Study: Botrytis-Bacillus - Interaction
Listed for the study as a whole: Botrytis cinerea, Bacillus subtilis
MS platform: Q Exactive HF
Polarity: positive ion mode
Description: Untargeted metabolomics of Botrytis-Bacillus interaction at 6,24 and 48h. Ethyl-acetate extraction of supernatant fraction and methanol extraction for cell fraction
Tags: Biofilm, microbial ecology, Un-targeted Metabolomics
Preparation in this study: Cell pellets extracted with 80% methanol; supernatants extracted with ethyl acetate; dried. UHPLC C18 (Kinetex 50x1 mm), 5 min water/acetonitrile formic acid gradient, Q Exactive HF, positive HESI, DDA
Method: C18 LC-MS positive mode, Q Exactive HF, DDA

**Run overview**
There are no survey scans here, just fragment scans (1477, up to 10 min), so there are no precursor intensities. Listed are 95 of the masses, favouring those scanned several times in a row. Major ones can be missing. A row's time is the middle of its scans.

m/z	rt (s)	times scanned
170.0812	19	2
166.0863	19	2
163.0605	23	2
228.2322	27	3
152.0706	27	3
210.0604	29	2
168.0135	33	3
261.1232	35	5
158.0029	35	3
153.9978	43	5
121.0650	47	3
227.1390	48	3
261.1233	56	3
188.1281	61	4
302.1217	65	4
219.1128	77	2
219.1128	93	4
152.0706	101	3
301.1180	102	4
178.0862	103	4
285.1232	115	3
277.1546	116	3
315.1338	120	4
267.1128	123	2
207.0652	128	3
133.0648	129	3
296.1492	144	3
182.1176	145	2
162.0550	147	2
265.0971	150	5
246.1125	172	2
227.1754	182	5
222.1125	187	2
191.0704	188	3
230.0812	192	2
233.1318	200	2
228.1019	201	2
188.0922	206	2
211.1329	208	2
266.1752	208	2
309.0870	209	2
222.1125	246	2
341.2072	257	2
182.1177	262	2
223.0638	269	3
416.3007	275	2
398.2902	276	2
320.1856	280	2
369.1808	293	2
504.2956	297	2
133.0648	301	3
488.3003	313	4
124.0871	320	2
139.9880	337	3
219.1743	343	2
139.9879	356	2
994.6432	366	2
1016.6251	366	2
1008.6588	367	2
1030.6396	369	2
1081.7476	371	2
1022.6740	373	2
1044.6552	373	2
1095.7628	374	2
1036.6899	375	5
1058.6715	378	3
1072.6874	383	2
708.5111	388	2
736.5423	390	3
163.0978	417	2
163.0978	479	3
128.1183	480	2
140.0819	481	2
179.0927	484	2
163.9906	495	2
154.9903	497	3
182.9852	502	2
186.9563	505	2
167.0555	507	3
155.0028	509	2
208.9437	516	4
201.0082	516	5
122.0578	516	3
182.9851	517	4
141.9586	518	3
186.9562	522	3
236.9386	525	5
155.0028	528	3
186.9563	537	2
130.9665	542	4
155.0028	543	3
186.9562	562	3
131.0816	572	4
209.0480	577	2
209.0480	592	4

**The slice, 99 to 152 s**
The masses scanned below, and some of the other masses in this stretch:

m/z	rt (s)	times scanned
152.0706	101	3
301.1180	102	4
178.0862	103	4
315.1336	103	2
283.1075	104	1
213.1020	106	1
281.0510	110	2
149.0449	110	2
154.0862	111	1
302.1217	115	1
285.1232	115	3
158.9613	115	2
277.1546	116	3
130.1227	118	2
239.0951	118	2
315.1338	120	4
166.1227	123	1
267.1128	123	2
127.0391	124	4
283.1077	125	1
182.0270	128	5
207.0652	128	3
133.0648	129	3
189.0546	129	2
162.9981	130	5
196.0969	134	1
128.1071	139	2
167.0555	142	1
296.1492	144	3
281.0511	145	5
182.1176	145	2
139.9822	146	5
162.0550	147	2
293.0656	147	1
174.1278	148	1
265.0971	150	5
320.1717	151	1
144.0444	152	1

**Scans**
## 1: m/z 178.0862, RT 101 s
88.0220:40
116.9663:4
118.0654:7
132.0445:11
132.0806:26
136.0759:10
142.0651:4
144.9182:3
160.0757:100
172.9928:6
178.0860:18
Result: Likely formula C10H11NO2 ([M+H]+, ion C10H12NO2+). (p = 0.87).
Peak formulas, by exact mass: 178.0860 precursor; 160.0757 C10H10NO+ (H2O lost); 136.0759 C8H10NO+ (C2H2O lost); 132.0806 C9H10N+ (CH2O2 lost); 132.0445 C8H6NO+ (C2H6O lost); 118.0654 C8H8N+ (C2H4O2 lost)
Possible structures for C10H11NO2 [M+H]+ (probability): 3-(2-hydroxyethyl)-1,3-dihydroindol-2-one, O=C1Nc2ccccc2C1CCO 9%; 3-hydroxy-1,3,4,5-tetrahydro-1-benzazepin-2-one, O=C1Nc2ccccc2CCC1O 8%; 3a-Hydroxyfuroindoline, OC12CCOC1Nc1ccccc12 4%; CC1c2ccccc2NC(=O)C1O (in silico) 3%; something else 76%

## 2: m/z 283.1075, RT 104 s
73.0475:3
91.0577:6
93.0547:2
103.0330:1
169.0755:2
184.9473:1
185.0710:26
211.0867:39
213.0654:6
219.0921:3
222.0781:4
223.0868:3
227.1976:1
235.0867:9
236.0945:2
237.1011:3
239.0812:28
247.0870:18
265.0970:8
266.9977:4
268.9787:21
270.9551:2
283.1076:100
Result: Likely formula C16H14N2O3 ([M+H]+, ion C16H15N2O3+). (p = 0.86).
Peak formulas, by exact mass: 283.1076 precursor; 265.0970 C16H13N2O2+ (H2O lost); 247.0870 C16H11N2O+ (2 H2O lost); 239.0812 C14H11N2O2+ (C2H4O lost); 235.0867 C15H11N2O+ (CH4O2 lost); 223.0868 C14H11N2O+ (C2H4O2 lost); 219.0921 C15H11N2+ (CH2O2 + H2O lost); 213.0654 C12H9N2O2+ (C4H6O lost); 211.0867 C13H11N2O+ (C3H4O2 lost); 185.0710 C11H9N2O+ (C5H6O2 lost); 169.0755 C11H9N2+

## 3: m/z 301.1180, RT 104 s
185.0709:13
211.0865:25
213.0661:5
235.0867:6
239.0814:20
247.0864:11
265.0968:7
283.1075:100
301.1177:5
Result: [M+H]+ of C16H16N2O4; best candidate, uncertain: 3,4,5-trihydroxy-1-(9H-pyrido[3,4-b]indol-1-yl)pentan-1-one, O=C(CC(O)C(O)CO)c1nccc2c1[nH]c1ccccc12. (p = 0.64). Likely class: Harmala alkaloids.
Peak formulas, by exact mass: 301.1177 precursor; 283.1075 C16H15N2O3+ (H2O lost); 265.0968 C16H13N2O2+ (2 H2O lost); 247.0864 C16H11N2O+ (3 H2O lost); 239.0814 C14H11N2O2+ (C2H6O2 lost); 235.0867 C15H11N2O+; 213.0661 C12H9N2O2+ (C4H8O2 lost); 211.0865 C13H11N2O+ (C3H6O3 lost); 185.0709 C11H9N2O+
Possible structures for C16H16N2O4 [M+H]+ (probability): 3,4,5-trihydroxy-1-(9H-pyrido[3,4-b]indol-1-yl)pentan-1-one, O=C(CC(O)C(O)CO)c1nccc2c1[nH]c1ccccc12 64%; 3,4,5-trihydroxy-2-(9H-pyrido[3,4-b]indol-1-yl)pentanal, O=CC(c1nccc2c1[nH]c1ccccc12)C(O)C(O)CO 3%; something else 33%

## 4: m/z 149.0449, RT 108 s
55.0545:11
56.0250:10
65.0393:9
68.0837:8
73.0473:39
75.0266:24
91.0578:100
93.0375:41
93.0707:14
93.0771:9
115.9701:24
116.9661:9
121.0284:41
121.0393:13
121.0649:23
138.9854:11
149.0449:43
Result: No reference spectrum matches. No confident formula.

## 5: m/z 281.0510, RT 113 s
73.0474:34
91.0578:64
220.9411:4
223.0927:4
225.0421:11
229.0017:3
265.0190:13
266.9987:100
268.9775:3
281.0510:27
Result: Reads as siloxane background ion. (p = 0.95)

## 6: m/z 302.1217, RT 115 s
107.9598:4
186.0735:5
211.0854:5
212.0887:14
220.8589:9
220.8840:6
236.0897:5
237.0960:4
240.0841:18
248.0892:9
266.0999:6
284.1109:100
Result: Composition C16H17N2O4+; not identified further. The selected precursor is its M+1 isotope peak.

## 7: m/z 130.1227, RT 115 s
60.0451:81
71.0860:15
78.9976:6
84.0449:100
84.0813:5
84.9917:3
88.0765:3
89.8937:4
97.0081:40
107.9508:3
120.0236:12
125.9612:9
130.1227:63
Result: Likely formula C7H15NO ([M+H]+, ion C7H16NO+).

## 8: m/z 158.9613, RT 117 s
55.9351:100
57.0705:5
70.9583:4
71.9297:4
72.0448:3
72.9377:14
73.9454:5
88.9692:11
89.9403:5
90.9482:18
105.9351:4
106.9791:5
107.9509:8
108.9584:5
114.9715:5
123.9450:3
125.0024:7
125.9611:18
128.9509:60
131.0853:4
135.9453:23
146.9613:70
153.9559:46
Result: Reads as salt cluster ion. (p = 0.80)

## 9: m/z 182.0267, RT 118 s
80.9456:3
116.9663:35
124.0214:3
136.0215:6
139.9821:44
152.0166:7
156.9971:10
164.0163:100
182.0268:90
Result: Likely formula C8H7NO2S ([M+H]+, ion C8H8NO2S+). (p = 0.89).
Peak formulas, by exact mass: 182.0268 precursor; 164.0163 C8H6NOS+ (H2O lost); 152.0166 C7H6NOS+ (CH2O lost); 136.0215 C7H6NS+ (CH2O2 lost)
Possible structures for C8H7NO2S [M+H]+ (probability): OCc1ccc(-c2nccs2)o1 (in silico) 21%; something else 79%

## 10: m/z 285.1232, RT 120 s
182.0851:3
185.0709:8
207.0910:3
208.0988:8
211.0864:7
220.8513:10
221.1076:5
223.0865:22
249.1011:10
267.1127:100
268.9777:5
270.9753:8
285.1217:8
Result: Tentatively Fusarindole D, O=C(CCC(O)CO)c1nccc2c1[nH]c1ccccc12 or a related isomer (C16H16N2O3, [M+H]+). (p = 0.51).
Peak formulas, by exact mass: 285.1217 precursor; 267.1127 C16H15N2O2+ (H2O lost); 223.0865 C14H11N2O+ (C2H6O2 lost); 221.1076 C15H13N2+ (CH2O2 + H2O lost); 211.0864 C13H11N2O+ (C3H6O2 lost); 185.0709 C11H9N2O+
Possible structures for C16H16N2O3 [M+H]+ (probability): Fusarindole D, O=C(CCC(O)CO)c1nccc2c1[nH]c1ccccc12 31%; Fusarindole E, O=C(c1nccc2c1[nH]c1ccccc12)C(O)CCCO 8%; CC(O)C(O)CC(=O)c1nccc2c1[nH]c1ccccc12 (in silico) 3%; something else 58%

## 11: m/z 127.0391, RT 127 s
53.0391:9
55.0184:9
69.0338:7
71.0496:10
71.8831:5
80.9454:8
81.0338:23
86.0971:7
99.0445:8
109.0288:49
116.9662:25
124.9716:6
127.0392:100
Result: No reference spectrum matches. No confident formula. Mass differences fit H2O to 109.0288, CO to 99.0445, CH2O2 to 81.0338, C2H2O3 to 53.0391. By mass alone: 109.0288 C6H5O2+, 99.0445 C5H7O2+, 81.0338 C5H5O+, 71.0496 C4H7O+, 69.0338 C4H5O+, 55.0184 C3H3O+, 53.0391 C4H5+.

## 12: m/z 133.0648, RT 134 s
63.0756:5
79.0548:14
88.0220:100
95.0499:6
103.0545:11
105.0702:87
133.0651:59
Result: Composition C9H9O+; not identified further. (p = 1.00).
Peak formulas, by exact mass: 133.0651 precursor; 105.0702 C8H9+ (CO lost); 103.0545 C8H7+ (CH2O lost); 95.0499 C6H7O+ (C3H2 lost); 79.0548 C6H7+ (C3H2O lost)

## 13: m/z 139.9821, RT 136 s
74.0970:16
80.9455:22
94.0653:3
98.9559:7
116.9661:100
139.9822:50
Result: Reads as inorganic or metal-containing ion. (p = 0.65)

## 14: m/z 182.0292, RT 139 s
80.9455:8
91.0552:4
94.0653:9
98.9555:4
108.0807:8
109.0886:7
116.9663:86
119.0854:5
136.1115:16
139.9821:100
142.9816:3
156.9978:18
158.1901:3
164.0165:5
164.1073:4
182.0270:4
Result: Reads as inorganic or metal-containing ion. (p = 0.80)

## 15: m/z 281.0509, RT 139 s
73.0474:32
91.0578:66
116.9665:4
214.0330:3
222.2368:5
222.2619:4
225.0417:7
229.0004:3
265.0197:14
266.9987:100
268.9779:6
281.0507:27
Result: Reads as siloxane background ion. (p = 0.95)

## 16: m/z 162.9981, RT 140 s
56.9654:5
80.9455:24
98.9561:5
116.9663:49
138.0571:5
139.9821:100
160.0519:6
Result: Reads as inorganic or metal-containing ion. (p = 0.80)

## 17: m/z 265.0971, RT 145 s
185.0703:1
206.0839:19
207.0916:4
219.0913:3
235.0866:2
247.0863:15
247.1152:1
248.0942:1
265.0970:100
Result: [M+H]+ of C16H12N2O2, probably Perlolyrine, OCc1ccc(-c2nccc3c2[nH]c2ccccc23)o1. (p = 0.73).
Peak formulas, by exact mass: 265.0970 precursor; 247.0863 C16H11N2O+ (H2O lost); 235.0866 C15H11N2O+ (CH2O lost); 219.0913 C15H11N2+ (CH2O2 lost); 207.0916 C14H11N2+ (C2H2O2 lost); 206.0839 C14H10N2+•
Possible structures for C16H12N2O2 [M+H]+ (probability): Perlolyrine, OCc1ccc(-c2nccc3c2[nH]c2ccccc23)o1 73%; something else 27%

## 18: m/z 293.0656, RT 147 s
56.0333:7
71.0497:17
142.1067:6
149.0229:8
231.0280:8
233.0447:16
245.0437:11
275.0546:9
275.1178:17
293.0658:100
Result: Ion formula probably C14H13O7+. (p = 0.82).
Peak formulas, by exact mass: 293.0658 precursor; 275.0546 C14H11O6+ (H2O lost); 233.0447 C12H9O5+ (C2H4O2 lost); 149.0229 C8H5O3+; 71.0497 C4H7O+
Possible structures for C14H12O7 [M+H]+ (probability): CC(=O)CC(O)c1coc2cc(O)cc(C(=O)O)c2c1=O 11%; CC1(O)C(=O)OC2COC(=O)c3cccc(c3)C(=O)OC21 7%; COc1c2c(c(OC)c3c(=O)cc(C)oc13)C1OOC1O2 6%; something else 76%

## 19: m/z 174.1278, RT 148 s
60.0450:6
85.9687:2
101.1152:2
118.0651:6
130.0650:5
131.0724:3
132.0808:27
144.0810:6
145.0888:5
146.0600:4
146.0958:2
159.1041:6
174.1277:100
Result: [M+H]+ of C12H15N, probably 2,2,4-Trimethyl-1,2-dihydroquinoline, CC1=CC(C)(C)Nc2ccccc21. (p = 0.84). Likely class: Quinolines and derivatives.
Peak formulas, by exact mass: 174.1277 precursor; 159.1041 C11H13N+•; 146.0958 C10H12N+ (C2H4 lost); 145.0888 C10H11N+•; 144.0810 C10H10N+ (C2H6 lost); 132.0808 C9H10N+ (C3H6 lost); 131.0724 C9H9N+•; 130.0650 C9H8N+ (C3H8 lost); 118.0651 C8H8N+ (C4H8 lost)
Possible structures for C12H15N [M+H]+ (probability): 2,2,4-Trimethyl-1,2-dihydroquinoline, CC1=CC(C)(C)Nc2ccccc21 84%; something else 16%

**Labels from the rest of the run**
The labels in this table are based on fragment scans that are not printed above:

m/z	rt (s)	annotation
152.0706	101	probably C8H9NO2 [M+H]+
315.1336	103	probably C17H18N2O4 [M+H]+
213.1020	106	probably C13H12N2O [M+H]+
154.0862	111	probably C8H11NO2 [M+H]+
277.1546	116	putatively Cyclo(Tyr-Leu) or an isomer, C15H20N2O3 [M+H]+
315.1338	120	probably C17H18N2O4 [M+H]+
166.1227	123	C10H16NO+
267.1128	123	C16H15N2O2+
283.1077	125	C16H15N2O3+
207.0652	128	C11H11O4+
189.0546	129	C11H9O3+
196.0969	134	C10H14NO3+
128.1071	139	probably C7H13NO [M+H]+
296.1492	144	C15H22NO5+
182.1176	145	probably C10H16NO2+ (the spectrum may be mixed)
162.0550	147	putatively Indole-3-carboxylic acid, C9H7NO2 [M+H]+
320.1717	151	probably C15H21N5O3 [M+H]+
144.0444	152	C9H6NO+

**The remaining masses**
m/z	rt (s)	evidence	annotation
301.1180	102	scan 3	tentatively 3,4,5-trihydroxy-1-(9H-pyrido[3,4-b]indol-1-yl)pentan-1-one, C16H16N2O4 [M+H]+
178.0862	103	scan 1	probably C10H11NO2 [M+H]+
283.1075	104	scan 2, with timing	probably [M+H-H2O]+ of the molecule that gives 301.1180 (C16H16N2O4)
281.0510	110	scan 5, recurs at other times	probably a siloxane background ion (perhaps background, or a peak's tail)
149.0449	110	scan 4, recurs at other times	no label (perhaps background, or a peak's tail)
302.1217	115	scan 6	perhaps an isotope peak of C16H17N2O4+
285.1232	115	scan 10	tentatively Fusarindole D or an isomer, C16H16N2O3 [M+H]+
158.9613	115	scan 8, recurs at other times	probably a salt cluster ion (perhaps background, or a peak's tail)
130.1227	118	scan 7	probably C7H15NO [M+H]+
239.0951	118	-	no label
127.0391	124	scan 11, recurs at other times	no label (perhaps background, or a peak's tail)
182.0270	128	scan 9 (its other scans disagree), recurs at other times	probably C8H7NO2S [M+H]+ (perhaps background, or a peak's tail)
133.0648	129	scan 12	C9H9O+
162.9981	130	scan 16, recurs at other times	probably an inorganic or metal-containing ion (perhaps background, or a peak's tail)
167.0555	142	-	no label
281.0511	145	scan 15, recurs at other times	probably a siloxane background ion (perhaps background, or a peak's tail)
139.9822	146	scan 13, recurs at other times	probably an inorganic or metal-containing ion (perhaps background, or a peak's tail)
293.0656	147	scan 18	tentatively C14H13O7+
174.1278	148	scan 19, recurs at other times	likely 2,2,4-Trimethyl-1,2-dihydroquinoline, C12H15N [M+H]+, usually a lab contaminant (perhaps background, or a peak's tail)
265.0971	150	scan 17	likely Perlolyrine, C16H12N2O2 [M+H]+

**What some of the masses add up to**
- At 102 s, 2 masses probably come from one molecule, tentatively 3,4,5-trihydroxy-1-(9H-pyrido[3,4-b]indol-1-yl)pentan-1-one (C16H16N2O4): 301.1180 [M+H]+ and 283.1075 [M+H-H2O]+.